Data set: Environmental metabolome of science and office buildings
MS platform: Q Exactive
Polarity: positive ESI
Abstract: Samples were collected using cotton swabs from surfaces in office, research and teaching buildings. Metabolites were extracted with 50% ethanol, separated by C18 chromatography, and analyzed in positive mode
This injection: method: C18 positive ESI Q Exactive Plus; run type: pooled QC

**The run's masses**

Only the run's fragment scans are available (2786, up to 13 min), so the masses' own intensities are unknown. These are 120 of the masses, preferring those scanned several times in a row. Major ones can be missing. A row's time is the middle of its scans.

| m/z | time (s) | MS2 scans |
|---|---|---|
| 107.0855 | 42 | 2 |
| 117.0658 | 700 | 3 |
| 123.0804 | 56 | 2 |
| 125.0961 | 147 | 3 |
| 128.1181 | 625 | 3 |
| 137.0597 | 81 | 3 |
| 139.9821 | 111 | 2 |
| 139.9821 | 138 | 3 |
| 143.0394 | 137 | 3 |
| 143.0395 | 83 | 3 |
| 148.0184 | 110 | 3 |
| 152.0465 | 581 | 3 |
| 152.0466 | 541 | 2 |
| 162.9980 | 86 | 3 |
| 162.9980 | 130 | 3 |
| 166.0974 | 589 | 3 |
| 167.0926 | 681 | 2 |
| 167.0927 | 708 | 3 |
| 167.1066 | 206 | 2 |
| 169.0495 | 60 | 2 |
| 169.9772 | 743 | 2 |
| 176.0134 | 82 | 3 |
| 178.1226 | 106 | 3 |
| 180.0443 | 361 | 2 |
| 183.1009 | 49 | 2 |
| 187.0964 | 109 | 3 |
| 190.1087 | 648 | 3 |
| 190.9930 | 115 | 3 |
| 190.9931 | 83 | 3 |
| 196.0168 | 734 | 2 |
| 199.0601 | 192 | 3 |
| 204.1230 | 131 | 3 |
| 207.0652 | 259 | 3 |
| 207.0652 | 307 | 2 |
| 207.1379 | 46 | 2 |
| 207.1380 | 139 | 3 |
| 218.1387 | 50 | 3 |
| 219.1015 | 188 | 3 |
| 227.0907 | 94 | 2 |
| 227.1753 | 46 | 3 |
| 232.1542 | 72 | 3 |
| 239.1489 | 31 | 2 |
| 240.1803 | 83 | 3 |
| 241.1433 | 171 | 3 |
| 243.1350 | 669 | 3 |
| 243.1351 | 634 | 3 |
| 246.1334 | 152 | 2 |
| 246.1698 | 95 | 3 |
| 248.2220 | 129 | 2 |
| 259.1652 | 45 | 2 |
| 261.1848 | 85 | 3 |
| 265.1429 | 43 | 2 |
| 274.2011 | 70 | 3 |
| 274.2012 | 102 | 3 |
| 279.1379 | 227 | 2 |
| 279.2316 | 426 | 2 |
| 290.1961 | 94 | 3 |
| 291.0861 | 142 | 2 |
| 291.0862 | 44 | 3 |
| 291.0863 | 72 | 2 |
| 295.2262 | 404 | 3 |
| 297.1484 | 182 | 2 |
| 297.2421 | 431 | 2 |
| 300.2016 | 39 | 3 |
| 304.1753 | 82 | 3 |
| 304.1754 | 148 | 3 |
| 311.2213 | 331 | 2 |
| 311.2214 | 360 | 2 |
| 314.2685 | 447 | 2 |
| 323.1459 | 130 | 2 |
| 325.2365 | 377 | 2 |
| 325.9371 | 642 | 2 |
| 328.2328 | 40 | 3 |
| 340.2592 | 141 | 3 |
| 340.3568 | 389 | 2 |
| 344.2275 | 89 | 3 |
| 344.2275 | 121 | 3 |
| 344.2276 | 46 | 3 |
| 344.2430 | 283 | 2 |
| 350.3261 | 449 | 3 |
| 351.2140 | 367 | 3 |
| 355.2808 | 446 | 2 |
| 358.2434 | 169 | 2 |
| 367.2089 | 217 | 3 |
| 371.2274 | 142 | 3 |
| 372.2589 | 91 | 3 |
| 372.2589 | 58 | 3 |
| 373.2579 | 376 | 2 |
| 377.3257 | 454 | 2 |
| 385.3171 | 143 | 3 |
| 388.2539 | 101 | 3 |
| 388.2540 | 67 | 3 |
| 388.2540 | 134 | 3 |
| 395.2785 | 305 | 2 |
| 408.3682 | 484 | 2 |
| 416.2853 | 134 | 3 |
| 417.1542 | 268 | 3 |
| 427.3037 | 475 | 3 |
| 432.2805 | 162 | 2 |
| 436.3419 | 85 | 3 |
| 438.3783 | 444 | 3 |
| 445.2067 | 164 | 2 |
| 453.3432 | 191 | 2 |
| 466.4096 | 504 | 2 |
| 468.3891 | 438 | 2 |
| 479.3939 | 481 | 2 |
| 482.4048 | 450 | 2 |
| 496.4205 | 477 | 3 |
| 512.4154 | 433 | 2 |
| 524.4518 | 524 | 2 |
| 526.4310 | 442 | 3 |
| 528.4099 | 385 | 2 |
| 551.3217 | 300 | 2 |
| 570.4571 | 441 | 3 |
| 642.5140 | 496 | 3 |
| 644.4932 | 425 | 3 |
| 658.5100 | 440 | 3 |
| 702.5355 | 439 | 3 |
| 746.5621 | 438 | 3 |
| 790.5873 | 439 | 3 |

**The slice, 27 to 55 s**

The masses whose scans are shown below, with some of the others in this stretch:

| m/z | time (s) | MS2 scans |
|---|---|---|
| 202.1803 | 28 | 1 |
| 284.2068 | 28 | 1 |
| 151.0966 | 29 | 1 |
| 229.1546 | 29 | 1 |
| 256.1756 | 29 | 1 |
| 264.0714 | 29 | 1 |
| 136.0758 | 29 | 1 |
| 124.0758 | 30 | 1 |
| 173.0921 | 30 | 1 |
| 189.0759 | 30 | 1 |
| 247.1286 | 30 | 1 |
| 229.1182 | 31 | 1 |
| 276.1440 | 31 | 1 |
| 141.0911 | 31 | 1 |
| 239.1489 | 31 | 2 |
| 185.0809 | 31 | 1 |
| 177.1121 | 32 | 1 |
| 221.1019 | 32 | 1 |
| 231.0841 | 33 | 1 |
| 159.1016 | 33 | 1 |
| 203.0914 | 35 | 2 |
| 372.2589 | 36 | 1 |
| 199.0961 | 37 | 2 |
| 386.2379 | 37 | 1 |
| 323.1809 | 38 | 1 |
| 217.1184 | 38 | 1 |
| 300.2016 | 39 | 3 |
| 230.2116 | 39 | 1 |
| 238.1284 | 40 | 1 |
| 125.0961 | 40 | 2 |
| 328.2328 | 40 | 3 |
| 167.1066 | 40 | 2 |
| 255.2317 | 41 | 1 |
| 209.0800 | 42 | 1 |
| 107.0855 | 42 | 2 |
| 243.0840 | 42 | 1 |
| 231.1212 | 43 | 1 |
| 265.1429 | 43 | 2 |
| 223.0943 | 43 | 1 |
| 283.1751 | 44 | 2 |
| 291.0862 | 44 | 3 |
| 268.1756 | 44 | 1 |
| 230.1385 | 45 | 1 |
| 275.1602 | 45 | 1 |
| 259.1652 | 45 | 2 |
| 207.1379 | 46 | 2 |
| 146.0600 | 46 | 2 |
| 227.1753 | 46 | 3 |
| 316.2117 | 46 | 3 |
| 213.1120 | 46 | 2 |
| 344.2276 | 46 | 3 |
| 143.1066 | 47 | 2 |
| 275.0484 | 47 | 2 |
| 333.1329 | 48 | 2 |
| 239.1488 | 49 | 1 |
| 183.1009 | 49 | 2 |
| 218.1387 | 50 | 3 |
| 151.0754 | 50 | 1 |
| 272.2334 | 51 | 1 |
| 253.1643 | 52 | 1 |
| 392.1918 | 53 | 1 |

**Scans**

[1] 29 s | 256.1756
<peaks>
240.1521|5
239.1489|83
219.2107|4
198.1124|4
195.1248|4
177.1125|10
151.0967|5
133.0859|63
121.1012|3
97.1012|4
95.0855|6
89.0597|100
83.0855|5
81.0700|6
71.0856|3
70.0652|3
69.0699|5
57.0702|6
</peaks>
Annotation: Likely pentaethylene glycol, OCCOCCOCCOCCOCCO (C10H22O6, [M+NH4]+). Confidence 0.88.
Possible structures for C10H22O6 [M+NH4]+ (probability):
  pentaethylene glycol, OCCOCCOCCOCCOCCO 88%
  something else 12%
Fragment ions:
  m/z 57.0702 C4H9+
  m/z 69.0699 C5H9+
  m/z 81.0700 C6H9+
  m/z 83.0855 C6H11+
  m/z 89.0597 C4H9O2+ (*CCOCCO)
  m/z 95.0855 C7H11+
  m/z 133.0859 C6H13O3+ (*CCOCCOCCO)
  m/z 151.0967 C6H15O4+ (*OCCOCCOCCO)
  m/z 177.1125 C8H17O4+ (*CCOCCOCCOCCO)
  m/z 239.1489 C10H23O6+ loss of NH3

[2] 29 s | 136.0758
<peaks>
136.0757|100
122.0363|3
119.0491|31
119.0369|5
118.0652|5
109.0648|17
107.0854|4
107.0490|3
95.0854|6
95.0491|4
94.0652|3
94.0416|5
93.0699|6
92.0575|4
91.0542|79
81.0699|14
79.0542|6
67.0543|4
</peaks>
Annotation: Ion formula C8H10NO+; adduct and structure open. Confidence 1.00.
Fragment ions:
  m/z 67.0543 C5H7+ loss of C3H3NO
  m/z 79.0542 C6H7+ loss of C2H3NO
  m/z 81.0699 C6H9+ loss of C2HNO
  m/z 91.0542 C7H7+ loss of CH3NO
  m/z 93.0699 C7H9+ loss of HNCO
  m/z 95.0491 C6H7O+ loss of C2H3N
  m/z 107.0490 C7H7O+ loss of CH3N
  m/z 109.0648 C7H9O+ loss of HCN
  m/z 118.0652 C8H8N+ loss of H2O
  m/z 119.0491 C8H7O+ loss of NH3
  m/z 136.0757 C8H10NO+ precursor

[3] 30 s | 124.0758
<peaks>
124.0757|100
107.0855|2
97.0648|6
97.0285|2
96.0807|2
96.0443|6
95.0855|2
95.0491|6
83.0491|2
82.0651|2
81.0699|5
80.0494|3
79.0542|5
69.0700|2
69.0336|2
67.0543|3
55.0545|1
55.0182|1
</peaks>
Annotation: Ion formula C7H10NO+; adduct and structure open. Confidence 0.97.
Fragment ions:
  m/z 55.0182 C3H3O+ loss of C4H7N
  m/z 55.0545 C4H7+ loss of C3H3NO
  m/z 67.0543 C5H7+ loss of C2H3NO
  m/z 69.0336 C4H5O+ loss of C3H5N
  m/z 69.0700 C5H9+ loss of C2HNO
  m/z 79.0542 C6H7+ loss of CH3NO
  m/z 80.0494 C5H6N+ loss of C2H4O
  m/z 81.0699 C6H9+ loss of HNCO
  m/z 82.0651 C5H8N+ loss of C2H2O
  m/z 83.0491 C5H7O+ loss of C2H3N
  m/z 95.0491 C6H7O+ loss of CH3N
  m/z 96.0443 C5H6NO+ loss of C2H4
  m/z 96.0807 C6H10N+ loss of CO
  m/z 97.0648 C6H9O+ loss of HCN
  m/z 124.0757 C7H10NO+ precursor

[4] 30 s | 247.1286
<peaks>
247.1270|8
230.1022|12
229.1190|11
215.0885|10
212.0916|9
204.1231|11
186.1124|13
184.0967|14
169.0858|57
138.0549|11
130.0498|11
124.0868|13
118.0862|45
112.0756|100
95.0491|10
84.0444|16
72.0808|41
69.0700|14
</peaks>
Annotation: C10H19N2O5+; most likely C10H18N2O5 as [M+H]+. No structure assigned. Confidence 0.98. Class: Carboxylic acids and derivatives.
Possible structures for C10H18N2O5 [M+H]+ (probability):
  gamma-glutamylvaline, CC(C)C(NC(=O)CCC(N)C(=O)O)C(=O)O 10%
  something else 90%
Fragment ions:
  m/z 69.0700 C5H9+
  m/z 72.0808 C4H10N+
  m/z 84.0444 C4H6NO+
  m/z 95.0491 C6H7O+
  m/z 112.0756 C6H10NO+
  m/z 118.0862 C5H12NO2+
  m/z 130.0498 C5H8NO3+
  m/z 138.0549 C7H8NO2+
  m/z 169.0858 C9H13O3+ loss of CH6N2O2
  m/z 184.0967 C9H14NO3+ loss of CH5NO2
  m/z 186.1124 C9H16NO3+ loss of CH3NO2
  m/z 204.1231 C9H18NO4+ loss of HNCO
  m/z 212.0916 C10H14NO4+ loss of H2O + NH3
  m/z 229.1190 C10H17N2O4+ loss of H2O
  m/z 230.1022 C10H16NO5+ loss of NH3
  m/z 247.1270 C10H19N2O5+ precursor

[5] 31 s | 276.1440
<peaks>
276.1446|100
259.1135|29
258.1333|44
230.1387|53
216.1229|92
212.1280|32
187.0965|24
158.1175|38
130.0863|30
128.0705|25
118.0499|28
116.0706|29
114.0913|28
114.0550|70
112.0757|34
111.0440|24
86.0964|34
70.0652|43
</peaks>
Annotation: Ion formula C12H22NO6+; adduct and structure open. Confidence 0.99.
Fragment ions:
  m/z 70.0652 C4H8N+
  m/z 86.0964 C5H12N+
  m/z 111.0440 C6H7O2+
  m/z 112.0757 C6H10NO+
  m/z 114.0550 C5H8NO2+
  m/z 114.0913 C6H12NO+
  m/z 116.0706 C5H10NO2+
  m/z 118.0499 C4H8NO3+
  m/z 128.0705 C6H10NO2+
  m/z 130.0863 C6H12NO2+
  m/z 158.1175 C8H16NO2+
  m/z 187.0965 C9H15O4+ loss of C3H7NO2
  m/z 212.1280 C11H18NO3+ loss of CH2O2 + H2O
  m/z 216.1229 C10H18NO4+ loss of C2H4O2
  m/z 230.1387 C11H20NO4+ loss of CH2O2
  m/z 258.1333 C12H20NO5+ loss of H2O
  m/z 276.1446 C12H22NO6+ precursor

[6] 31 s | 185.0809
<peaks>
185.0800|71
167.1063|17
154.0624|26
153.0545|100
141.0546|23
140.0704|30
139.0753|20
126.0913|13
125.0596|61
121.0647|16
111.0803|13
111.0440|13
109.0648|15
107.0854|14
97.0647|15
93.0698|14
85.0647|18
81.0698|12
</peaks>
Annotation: C9H13O4+; most likely C9H12O4 as [M+H]+. No structure assigned. Confidence 1.00.
Possible structures for C9H12O4 [M+H]+ (probability):
  3,4,5-Trimethoxyphenol, COc1cc(O)cc(OC)c1OC 17%
  2,4,5-trimethoxyphenol, COc1cc(OC)c(OC)cc1O 3%
  something else 80%
Fragment ions:
  m/z 81.0698 C6H9+
  m/z 85.0647 C5H9O+
  m/z 93.0698 C7H9+ loss of C2H4O4
  m/z 97.0647 C6H9O+ loss of C3H4O3
  m/z 107.0854 C8H11+ loss of CH2O4
  m/z 109.0648 C7H9O+ loss of C2H4O3
  m/z 111.0440 C6H7O2+ loss of C3H6O2
  m/z 111.0803 C7H11O+ loss of C2H2O3
  m/z 121.0647 C8H9O+ loss of CH2O2 + H2O
  m/z 125.0596 C7H9O2+ loss of C2H4O2
  m/z 139.0753 C8H11O2+ loss of CH2O2
  m/z 141.0546 C7H9O3+ loss of C2H4O
  m/z 153.0545 C8H9O3+ loss of CH4O
  m/z 154.0624 C8H10O3+•
  m/z 185.0800 C9H13O4+ precursor

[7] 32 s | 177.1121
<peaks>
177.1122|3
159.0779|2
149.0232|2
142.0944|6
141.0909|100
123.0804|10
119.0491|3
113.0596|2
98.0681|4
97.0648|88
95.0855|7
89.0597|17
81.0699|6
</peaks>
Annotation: Ion formula C8H17O4+; adduct and structure open. Confidence 1.00.
Fragment ions:
  m/z 81.0699 C6H9+
  m/z 89.0597 C4H9O2+ loss of C4H8O2
  m/z 95.0855 C7H11+
  m/z 97.0648 C6H9O+
  m/z 123.0804 C8H11O+ loss of 3 H2O
  m/z 141.0909 C8H13O2+ loss of 2 H2O
  m/z 177.1122 C8H17O4+ precursor

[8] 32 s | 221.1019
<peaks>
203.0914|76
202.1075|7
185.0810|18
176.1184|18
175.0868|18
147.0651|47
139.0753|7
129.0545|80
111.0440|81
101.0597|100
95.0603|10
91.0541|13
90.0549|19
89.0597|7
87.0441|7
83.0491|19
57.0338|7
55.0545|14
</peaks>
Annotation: Ion formula C9H17O6+; adduct and structure open. Confidence 1.00.
Fragment ions:
  m/z 55.0545 C4H7+
  m/z 57.0338 C3H5O+
  m/z 83.0491 C5H7O+
  m/z 87.0441 C4H7O2+
  m/z 89.0597 C4H9O2+
  m/z 91.0541 C7H7+
  m/z 101.0597 C5H9O2+
  m/z 111.0440 C6H7O2+
  m/z 129.0545 C6H9O3+ loss of C3H8O3
  m/z 139.0753 C8H11O2+
  m/z 147.0651 C6H11O4+ loss of C3H6O2
  m/z 185.0810 C9H13O4+ loss of 2 H2O
  m/z 203.0914 C9H15O5+ loss of H2O

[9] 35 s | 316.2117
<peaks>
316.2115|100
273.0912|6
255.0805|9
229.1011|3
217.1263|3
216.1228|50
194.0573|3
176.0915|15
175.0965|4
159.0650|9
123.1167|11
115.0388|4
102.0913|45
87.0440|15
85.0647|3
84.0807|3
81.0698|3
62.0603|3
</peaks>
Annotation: C16H30NO5+; most likely C16H29NO5 as [M+H]+. No structure assigned. Confidence 0.96.
Possible structures for C16H29NO5 [M+H]+ (probability):
  COC(=O)CCC(=O)OCCN1C(C)(C)CC(O)CC1(C)C 49%
  C=C(CC(=O)OC)OOCCN1C(C)(C)CC(O)CC1(C)C 6%
  COC(=O)CCC(=O)OCCN1C(C)(C)CCC(O)C1(C)C 3%
  something else 42%
Fragment ions:
  m/z 62.0603 C2H8NO+
  m/z 81.0698 C6H9+
  m/z 84.0807 C5H10N+
  m/z 85.0647 C5H9O+
  m/z 87.0440 C4H7O2+
  m/z 102.0913 C5H12NO+
  m/z 115.0388 C5H7O3+
  m/z 123.1167 C9H15+
  m/z 159.0650 C7H11O4+
  m/z 175.0965 C8H15O4+
  m/z 176.0915 C7H14NO4+
  m/z 216.1228 C10H18NO4+
  m/z 316.2115 C16H30NO5+ precursor

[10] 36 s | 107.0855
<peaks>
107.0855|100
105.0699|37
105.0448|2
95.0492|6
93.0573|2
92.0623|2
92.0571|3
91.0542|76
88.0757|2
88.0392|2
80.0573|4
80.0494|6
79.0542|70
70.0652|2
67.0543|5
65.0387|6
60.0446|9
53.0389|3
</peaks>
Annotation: Ion formula C8H11+; adduct and structure open. Confidence 1.00.
Possible structures for C8H12O [M+H-H2O]+ (probability):
  2,5-dimethylcyclohexa-2,4-dien-1-ol, CC1=CC=C(C)C(O)C1 7%
  1,5-dimethylcyclohexa-2,4-dien-1-ol, CC1=CC=CC(C)(O)C1 6%
  1,4-dimethylcyclohexa-2,4-dien-1-ol, CC1=CCC(C)(O)C=C1 5%
  something else 82%
Fragment ions:
  m/z 65.0387 C5H5+ loss of C3H6
  m/z 67.0543 C5H7+ loss of C3H4
  m/z 79.0542 C6H7+ loss of C2H4
  m/z 91.0542 C7H7+ loss of CH4
  m/z 107.0855 C8H11+ precursor

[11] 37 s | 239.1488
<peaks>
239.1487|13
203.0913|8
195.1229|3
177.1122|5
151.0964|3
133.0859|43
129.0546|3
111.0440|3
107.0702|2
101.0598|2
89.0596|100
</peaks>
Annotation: Elutes with scan 1, and together they fit one molecule, C10H22O6, as [M+NH4]+ there and [M+H]+ here. That would make the ion C10H23O6+.
Fragment ions:
  m/z 89.0596 C4H9O2+
  m/z 133.0859 C6H13O3+
  m/z 177.1122 C8H17O4+ loss of C2H6O2
  m/z 239.1487 C10H23O6+ precursor

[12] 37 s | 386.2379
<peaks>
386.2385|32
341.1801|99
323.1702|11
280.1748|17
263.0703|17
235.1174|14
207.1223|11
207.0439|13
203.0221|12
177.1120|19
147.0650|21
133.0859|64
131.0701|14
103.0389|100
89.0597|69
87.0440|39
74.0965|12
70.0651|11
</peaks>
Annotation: C16H36NO9+; most likely C16H32O9 as [M+NH4]+. No structure assigned. Confidence 0.93.
Possible structures for C16H32O9 [M+NH4]+ (probability):
  CCOC(=O)COCCOCCOCCOCCOCCOCCO 14%
  something else 86%
Fragment ions:
  m/z 87.0440 C4H7O2+
  m/z 89.0597 C4H9O2+
  m/z 103.0389 C4H7O3+
  m/z 131.0701 C6H11O3+
  m/z 133.0859 C6H13O3+
  m/z 147.0650 C6H11O4+
  m/z 177.1120 C8H17O4+
  m/z 207.1223 C9H19O5+
  m/z 280.1748 C12H26NO6+
  m/z 323.1702 C14H27O8+
  m/z 341.1801 C14H29O9+ loss of C2H7N
  m/z 386.2385 C16H36NO9+ precursor

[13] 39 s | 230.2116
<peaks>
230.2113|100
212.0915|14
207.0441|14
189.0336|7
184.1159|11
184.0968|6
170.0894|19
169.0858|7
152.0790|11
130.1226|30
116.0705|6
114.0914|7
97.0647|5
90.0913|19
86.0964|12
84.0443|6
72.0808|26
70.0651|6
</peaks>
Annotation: Ion formula probably C13H28NO2+. Confidence 0.81.
Fragment ions:
  m/z 70.0651 C4H8N+
  m/z 72.0808 C4H10N+
  m/z 84.0443 C4H6NO+
  m/z 86.0964 C5H12N+
  m/z 90.0913 C4H12NO+
  m/z 97.0647 C6H9O+
  m/z 114.0914 C6H12NO+
  m/z 116.0705 C5H10NO2+
  m/z 130.1226 C7H16NO+
  m/z 230.2113 C13H28NO2+ precursor

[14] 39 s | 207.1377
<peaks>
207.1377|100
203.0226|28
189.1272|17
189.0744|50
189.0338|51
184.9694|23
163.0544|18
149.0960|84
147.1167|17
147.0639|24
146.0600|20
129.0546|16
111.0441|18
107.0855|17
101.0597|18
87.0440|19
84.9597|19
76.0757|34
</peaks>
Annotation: C13H19O2+; most likely C13H18O2 as [M+H]+. No structure assigned. Confidence 0.96.
Fragment ions:
  m/z 87.0440 C4H7O2+
  m/z 101.0597 C5H9O2+
  m/z 107.0855 C8H11+
  m/z 111.0441 C6H7O2+ loss of C7H12
  m/z 147.1167 C11H15+ loss of C2H4O2
  m/z 149.0960 C10H13O+ loss of C3H6O
  m/z 189.1272 C13H17O+ loss of H2O
  m/z 207.1377 C13H19O2+ precursor

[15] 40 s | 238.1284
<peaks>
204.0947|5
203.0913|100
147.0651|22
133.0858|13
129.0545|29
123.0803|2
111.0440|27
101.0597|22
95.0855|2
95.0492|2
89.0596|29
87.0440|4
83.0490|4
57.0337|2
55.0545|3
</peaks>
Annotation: C9H20NO6+; most likely C9H16O6 as [M+NH4]+. No structure assigned. Confidence 0.96. Class: Hydroxy acids and derivatives.
Possible structures for C9H16O6 [M+NH4]+ (probability):
  6-(2,3-dihydroxypropoxy)-6-oxohexanoic acid, O=C(O)CCCCC(=O)OCC(O)CO 27%
  6-(1,3-dihydroxypropan-2-yloxy)-6-oxohexanoic acid, O=C(O)CCCCC(=O)OC(CO)CO 9%
  something else 64%
Fragment ions:
  m/z 87.0440 C4H7O2+
  m/z 89.0596 C4H9O2+
  m/z 101.0597 C5H9O2+
  m/z 111.0440 C6H7O2+
  m/z 129.0545 C6H9O3+
  m/z 133.0858 C6H13O3+
  m/z 147.0651 C6H11O4+ loss of C3H9NO2
  m/z 203.0913 C9H15O5+ loss of H2O + NH3

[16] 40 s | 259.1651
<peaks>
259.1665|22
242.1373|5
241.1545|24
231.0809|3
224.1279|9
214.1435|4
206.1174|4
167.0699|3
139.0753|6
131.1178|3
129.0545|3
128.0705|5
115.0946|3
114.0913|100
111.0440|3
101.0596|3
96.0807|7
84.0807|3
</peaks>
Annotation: Ion formula C12H23N2O4+; adduct and structure open. Confidence 0.99.
Fragment ions:
  m/z 96.0807 C6H10N+
  m/z 114.0913 C6H12NO+
  m/z 128.0705 C6H10NO2+
  m/z 139.0753 C8H11O2+
  m/z 206.1174 C12H16NO2+ loss of 2 H2O + NH3
  m/z 224.1279 C12H18NO3+ loss of H2O + NH3
  m/z 241.1545 C12H21N2O3+ loss of H2O
  m/z 259.1665 C12H23N2O4+ precursor

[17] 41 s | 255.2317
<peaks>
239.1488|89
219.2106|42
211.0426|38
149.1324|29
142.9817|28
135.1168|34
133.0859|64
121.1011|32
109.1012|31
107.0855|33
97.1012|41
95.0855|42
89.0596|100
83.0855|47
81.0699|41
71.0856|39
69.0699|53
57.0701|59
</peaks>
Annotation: Ion formula C16H31O2+; adduct and structure open. Confidence 1.00.
Fragment ions:
  m/z 57.0701 C4H9+
  m/z 69.0699 C5H9+
  m/z 71.0856 C5H11+
  m/z 81.0699 C6H9+
  m/z 83.0855 C6H11+
  m/z 95.0855 C7H11+
  m/z 97.1012 C7H13+
  m/z 107.0855 C8H11+
  m/z 109.1012 C8H13+
  m/z 121.1011 C9H13+
  m/z 135.1168 C10H15+
  m/z 219.2106 C16H27+ loss of 2 H2O

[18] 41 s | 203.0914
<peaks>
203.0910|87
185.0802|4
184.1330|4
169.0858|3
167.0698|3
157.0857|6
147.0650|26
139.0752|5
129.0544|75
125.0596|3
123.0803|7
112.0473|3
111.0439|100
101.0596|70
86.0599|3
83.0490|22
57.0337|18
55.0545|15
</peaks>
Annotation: Elutes with scan 15, and together they fit one molecule, C9H16O6, as [M+NH4]+ there and [M+H-H2O]+ here. The ion is then C9H15O5+.
Fragment ions:
  m/z 55.0545 C4H7+
  m/z 57.0337 C3H5O+
  m/z 83.0490 C5H7O+
  m/z 101.0596 C5H9O2+
  m/z 111.0439 C6H7O2+ loss of C3H8O3
  m/z 123.0803 C8H11O+ loss of CH4O4
  m/z 129.0544 C6H9O3+ loss of C3H6O2
  m/z 139.0752 C8H11O2+ loss of CH2O2 + H2O
  m/z 147.0650 C6H11O4+ loss of C3H4O
  m/z 157.0857 C8H13O3+ loss of CH2O2
  m/z 185.0802 C9H13O4+ loss of H2O
  m/z 203.0910 C9H15O5+ precursor

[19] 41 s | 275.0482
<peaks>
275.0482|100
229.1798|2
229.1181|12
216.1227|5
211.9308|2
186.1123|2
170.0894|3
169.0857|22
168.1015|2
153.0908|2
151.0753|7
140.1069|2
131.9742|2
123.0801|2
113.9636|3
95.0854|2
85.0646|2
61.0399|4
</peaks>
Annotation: No formula scored well. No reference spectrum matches.

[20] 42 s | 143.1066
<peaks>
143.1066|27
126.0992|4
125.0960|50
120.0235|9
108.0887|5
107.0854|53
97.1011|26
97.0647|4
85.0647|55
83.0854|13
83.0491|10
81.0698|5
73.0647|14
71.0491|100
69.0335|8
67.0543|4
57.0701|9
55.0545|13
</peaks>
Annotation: C8H15O2+; most likely C8H14O2 as [M+H]+. No structure assigned. Confidence 0.89.
Fragment ions:
  m/z 55.0545 C4H7+ loss of C4H8O2
  m/z 57.0701 C4H9+ loss of C4H6O2
  m/z 67.0543 C5H7+ loss of C3H8O2
  m/z 69.0335 C4H5O+ loss of C4H10O
  m/z 71.0491 C4H7O+ loss of C4H8O
  m/z 73.0647 C4H9O+ loss of C4H6O
  m/z 81.0698 C6H9+ loss of C2H6O2
  m/z 83.0491 C5H7O+ loss of C3H8O
  m/z 83.0854 C6H11+ loss of C2H4O2
  m/z 85.0647 C5H9O+ loss of C3H6O
  m/z 97.1011 C7H13+ loss of CH2O2
  m/z 107.0854 C8H11+ loss of 2 H2O
  m/z 125.0960 C8H13O+ loss of H2O
  m/z 143.1066 C8H15O2+ precursor

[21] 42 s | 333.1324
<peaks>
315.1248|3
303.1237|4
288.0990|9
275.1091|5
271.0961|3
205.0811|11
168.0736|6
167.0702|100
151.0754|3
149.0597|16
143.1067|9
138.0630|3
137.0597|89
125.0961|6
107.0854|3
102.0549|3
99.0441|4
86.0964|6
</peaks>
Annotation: Ion formula C18H21O6+; adduct and structure open. Confidence 1.00.
Fragment ions:
  m/z 125.0961 C8H13O+
  m/z 137.0597 C8H9O2+
  m/z 143.1067 C8H15O2+
  m/z 149.0597 C9H9O2+
  m/z 167.0702 C9H11O3+

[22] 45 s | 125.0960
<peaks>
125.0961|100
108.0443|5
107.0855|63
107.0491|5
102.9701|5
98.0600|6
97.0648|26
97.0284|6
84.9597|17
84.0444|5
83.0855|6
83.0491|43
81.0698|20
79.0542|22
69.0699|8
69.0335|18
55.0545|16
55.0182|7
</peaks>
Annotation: Ion formula C8H13O+; adduct and structure open. Confidence 1.00.
Fragment ions:
  m/z 55.0182 C3H3O+ loss of C5H10
  m/z 55.0545 C4H7+ loss of C4H6O
  m/z 69.0335 C4H5O+ loss of C4H8
  m/z 69.0699 C5H9+ loss of C3H4O
  m/z 79.0542 C6H7+ loss of C2H6O
  m/z 81.0698 C6H9+ loss of C2H4O
  m/z 83.0491 C5H7O+ loss of C3H6
  m/z 83.0855 C6H11+ loss of C2H2O
  m/z 97.0648 C6H9O+ loss of C2H4
  m/z 107.0855 C8H11+ loss of H2O
  m/z 125.0961 C8H13O+ precursor

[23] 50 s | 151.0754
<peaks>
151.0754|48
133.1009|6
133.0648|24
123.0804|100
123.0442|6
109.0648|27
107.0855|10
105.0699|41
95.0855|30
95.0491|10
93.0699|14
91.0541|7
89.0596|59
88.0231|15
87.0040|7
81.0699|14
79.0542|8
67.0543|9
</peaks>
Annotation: Ion formula C9H11O2+; adduct and structure open. Confidence 1.00.
Fragment ions:
  m/z 67.0543 C5H7+ loss of C4H4O2
  m/z 79.0542 C6H7+ loss of C3H4O2
  m/z 81.0699 C6H9+ loss of C3H2O2
  m/z 91.0541 C7H7+ loss of C2H4O2
  m/z 93.0699 C7H9+ loss of C2H2O2
  m/z 95.0491 C6H7O+ loss of C3H4O
  m/z 95.0855 C7H11+ loss of C2O2
  m/z 105.0699 C8H9+ loss of CH2O2
  m/z 107.0855 C8H11+ loss of CO2
  m/z 109.0648 C7H9O+ loss of C2H2O
  m/z 123.0442 C7H7O2+ loss of C2H4
  m/z 123.0804 C8H11O+ loss of CO
  m/z 133.0648 C9H9O+ loss of H2O
  m/z 151.0754 C9H11O2+ precursor

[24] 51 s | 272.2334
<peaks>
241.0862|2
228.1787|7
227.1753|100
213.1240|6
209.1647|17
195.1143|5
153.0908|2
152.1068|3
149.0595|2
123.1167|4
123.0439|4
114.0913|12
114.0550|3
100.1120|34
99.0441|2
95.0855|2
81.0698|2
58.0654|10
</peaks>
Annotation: Mass differences fit C2H7N to 227.1753. Small ions: 114.0913 C6H12NO+, 100.1120 C6H14N+, 58.0654 C3H8N+. Candidate ion formulas, none certain: C14H30N3O2+, score 0.15. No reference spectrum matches.

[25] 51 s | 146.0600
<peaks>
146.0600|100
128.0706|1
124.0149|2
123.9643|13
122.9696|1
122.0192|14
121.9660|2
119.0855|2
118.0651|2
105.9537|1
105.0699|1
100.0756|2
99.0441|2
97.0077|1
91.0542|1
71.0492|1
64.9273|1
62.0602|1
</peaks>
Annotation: Ion formula probably C9H8NO+. A better scan would help confirm this.

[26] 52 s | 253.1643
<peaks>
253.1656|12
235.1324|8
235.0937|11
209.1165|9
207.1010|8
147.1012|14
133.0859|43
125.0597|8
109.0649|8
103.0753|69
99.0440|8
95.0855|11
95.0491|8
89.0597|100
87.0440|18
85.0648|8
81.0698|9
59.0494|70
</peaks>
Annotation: Likely 2,5,8,11,14-Pentaoxahexadecan-16-ol, COCCOCCOCCOCCOCCO (C11H24O6, [M+H]+). Confidence 0.87. Class: Organooxygen compounds.
Possible structures for C11H24O6 [M+H]+ (probability):
  2,5,8,11,14-Pentaoxahexadecan-16-ol, COCCOCCOCCOCCOCCO 87%
  something else 13%
Fragment ions:
  m/z 59.0494 C3H7O+
  m/z 81.0698 C6H9+
  m/z 85.0648 C5H9O+
  m/z 87.0440 C4H7O2+
  m/z 89.0597 C4H9O2+
  m/z 95.0491 C6H7O+
  m/z 95.0855 C7H11+
  m/z 99.0440 C5H7O2+
  m/z 103.0753 C5H11O2+ (*CCOCCOC)
  m/z 109.0649 C7H9O+
  m/z 125.0597 C7H9O2+
  m/z 133.0859 C6H13O3+
  m/z 147.1012 C7H15O3+ (*CCOCCOCCOC)
  m/z 253.1656 C11H25O6+ precursor

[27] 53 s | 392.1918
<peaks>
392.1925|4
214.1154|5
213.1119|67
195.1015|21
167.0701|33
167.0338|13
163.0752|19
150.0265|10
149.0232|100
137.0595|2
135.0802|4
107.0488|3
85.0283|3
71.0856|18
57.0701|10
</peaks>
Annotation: [M+NH4]+ of C17H26O9; a weak lead is Dihydrosyringin, COc1cc(CCCO)cc(OC)c1OC1OC(CO)C(O)C(O)C1O or something close to it. Confidence 0.52.
Possible structures for C17H26O9 [M+NH4]+ (probability):
  Dihydrosyringin, COc1cc(CCCO)cc(OC)c1OC1OC(CO)C(O)C(O)C1O 34%
  something else 66%
Fragment ions:
  m/z 57.0701 C4H9+
  m/z 71.0856 C5H11+
  m/z 149.0232 C8H5O3+
  m/z 163.0752 C10H11O2+
  m/z 167.0338 C8H7O4+
  m/z 167.0701 C9H11O3+
  m/z 195.1015 C11H15O3+
  m/z 213.1119 C11H17O4+
  m/z 392.1925 C17H30NO9+ precursor

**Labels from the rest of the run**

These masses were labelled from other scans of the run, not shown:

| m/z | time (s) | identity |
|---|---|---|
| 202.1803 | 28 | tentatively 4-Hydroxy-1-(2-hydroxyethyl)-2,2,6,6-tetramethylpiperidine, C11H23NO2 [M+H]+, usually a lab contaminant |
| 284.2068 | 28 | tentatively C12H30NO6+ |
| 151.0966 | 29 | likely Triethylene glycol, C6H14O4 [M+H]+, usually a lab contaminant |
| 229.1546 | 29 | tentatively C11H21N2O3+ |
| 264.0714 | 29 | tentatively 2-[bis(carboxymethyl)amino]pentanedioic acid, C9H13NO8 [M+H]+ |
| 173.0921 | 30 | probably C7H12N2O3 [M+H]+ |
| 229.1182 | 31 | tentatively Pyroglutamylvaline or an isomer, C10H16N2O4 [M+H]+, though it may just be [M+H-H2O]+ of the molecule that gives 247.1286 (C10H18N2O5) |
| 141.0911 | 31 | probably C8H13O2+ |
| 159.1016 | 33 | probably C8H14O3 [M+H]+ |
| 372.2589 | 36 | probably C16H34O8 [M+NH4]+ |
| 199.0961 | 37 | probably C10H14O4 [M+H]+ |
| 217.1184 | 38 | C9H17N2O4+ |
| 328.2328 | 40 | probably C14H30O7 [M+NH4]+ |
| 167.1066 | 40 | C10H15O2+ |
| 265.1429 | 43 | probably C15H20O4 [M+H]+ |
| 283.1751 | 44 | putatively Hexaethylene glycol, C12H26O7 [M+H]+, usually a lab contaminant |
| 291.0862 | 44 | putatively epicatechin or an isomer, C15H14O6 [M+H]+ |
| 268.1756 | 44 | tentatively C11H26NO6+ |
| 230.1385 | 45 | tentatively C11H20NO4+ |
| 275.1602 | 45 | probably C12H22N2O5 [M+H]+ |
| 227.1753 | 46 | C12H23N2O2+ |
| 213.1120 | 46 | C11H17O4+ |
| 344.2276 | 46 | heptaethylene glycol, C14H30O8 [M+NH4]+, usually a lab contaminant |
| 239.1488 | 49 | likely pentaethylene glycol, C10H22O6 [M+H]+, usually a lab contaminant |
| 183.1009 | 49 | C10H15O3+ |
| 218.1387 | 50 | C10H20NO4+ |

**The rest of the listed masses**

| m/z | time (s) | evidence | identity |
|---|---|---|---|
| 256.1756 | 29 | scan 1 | likely pentaethylene glycol, C10H22O6 [M+NH4]+, usually a lab contaminant |
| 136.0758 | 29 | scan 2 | C8H10NO+ |
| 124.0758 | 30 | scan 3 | C7H10NO+ |
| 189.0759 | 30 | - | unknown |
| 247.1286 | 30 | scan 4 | probably C10H18N2O5 [M+H]+ |
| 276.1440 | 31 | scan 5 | C12H22NO6+ |
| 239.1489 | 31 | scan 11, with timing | probably [M+H]+ of the molecule that gives 256.1756 (likely pentaethylene glycol), usually a lab contaminant |
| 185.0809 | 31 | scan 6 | probably C9H12O4 [M+H]+ |
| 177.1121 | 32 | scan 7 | C8H17O4+ |
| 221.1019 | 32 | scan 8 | C9H17O6+ |
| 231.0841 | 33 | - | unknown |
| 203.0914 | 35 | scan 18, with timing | probably [M+H-H2O]+ of the molecule that gives 238.1284 (C9H16O6) |
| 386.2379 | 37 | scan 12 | probably C16H32O9 [M+NH4]+ |
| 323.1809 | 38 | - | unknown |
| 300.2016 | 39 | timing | probably [M+NH4]+ of the molecule that gives 283.1751 (putatively Hexaethylene glycol), usually a lab contaminant |
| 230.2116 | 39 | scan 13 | tentatively C13H28NO2+ |
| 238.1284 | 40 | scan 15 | probably C9H16O6 [M+NH4]+ |
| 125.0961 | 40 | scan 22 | C8H13O+ |
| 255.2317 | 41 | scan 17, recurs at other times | C16H31O2+ (perhaps background, or a peak's tail) |
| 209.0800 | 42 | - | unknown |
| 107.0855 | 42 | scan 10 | C8H11+ |
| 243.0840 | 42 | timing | probably [M+Na]+ of the molecule that gives 238.1284 (C9H16O6) |
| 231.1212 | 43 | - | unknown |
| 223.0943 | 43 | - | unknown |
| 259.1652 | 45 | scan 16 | C12H23N2O4+ |
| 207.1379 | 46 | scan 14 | probably C13H18O2 [M+H]+ |
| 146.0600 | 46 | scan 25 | tentatively C9H8NO+ |
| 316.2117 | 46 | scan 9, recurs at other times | probably C16H29NO5 [M+H]+ (perhaps background, or a peak's tail) |
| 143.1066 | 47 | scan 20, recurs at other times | probably C8H14O2 [M+H]+ (perhaps background, or a peak's tail) |
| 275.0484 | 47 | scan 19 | unknown |
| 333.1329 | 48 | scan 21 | C18H21O6+ |
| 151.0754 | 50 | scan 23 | C9H11O2+ |
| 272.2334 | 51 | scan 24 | unknown |
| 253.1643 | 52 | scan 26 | likely 2,5,8,11,14-Pentaoxahexadecan-16-ol, C11H24O6 [M+H]+, usually a lab contaminant |
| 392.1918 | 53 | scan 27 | tentatively Dihydrosyringin or an isomer, C17H26O9 [M+NH4]+ |

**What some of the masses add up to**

- At 29 s, 2 masses probably come from one molecule, likely pentaethylene glycol (C10H22O6), usually a lab contaminant: 256.1756 [M+NH4]+ and 239.1489 [M+H]+.
- At 40 s, 3 masses probably come from one molecule, C9H16O6: 238.1284 [M+NH4]+, 243.0840 [M+Na]+ and 203.0914 [M+H-H2O]+.
- At 44 s, 2 masses probably come from one molecule, putatively Hexaethylene glycol (C12H26O7), usually a lab contaminant: 283.1751 [M+H]+ and 300.2016 [M+NH4]+.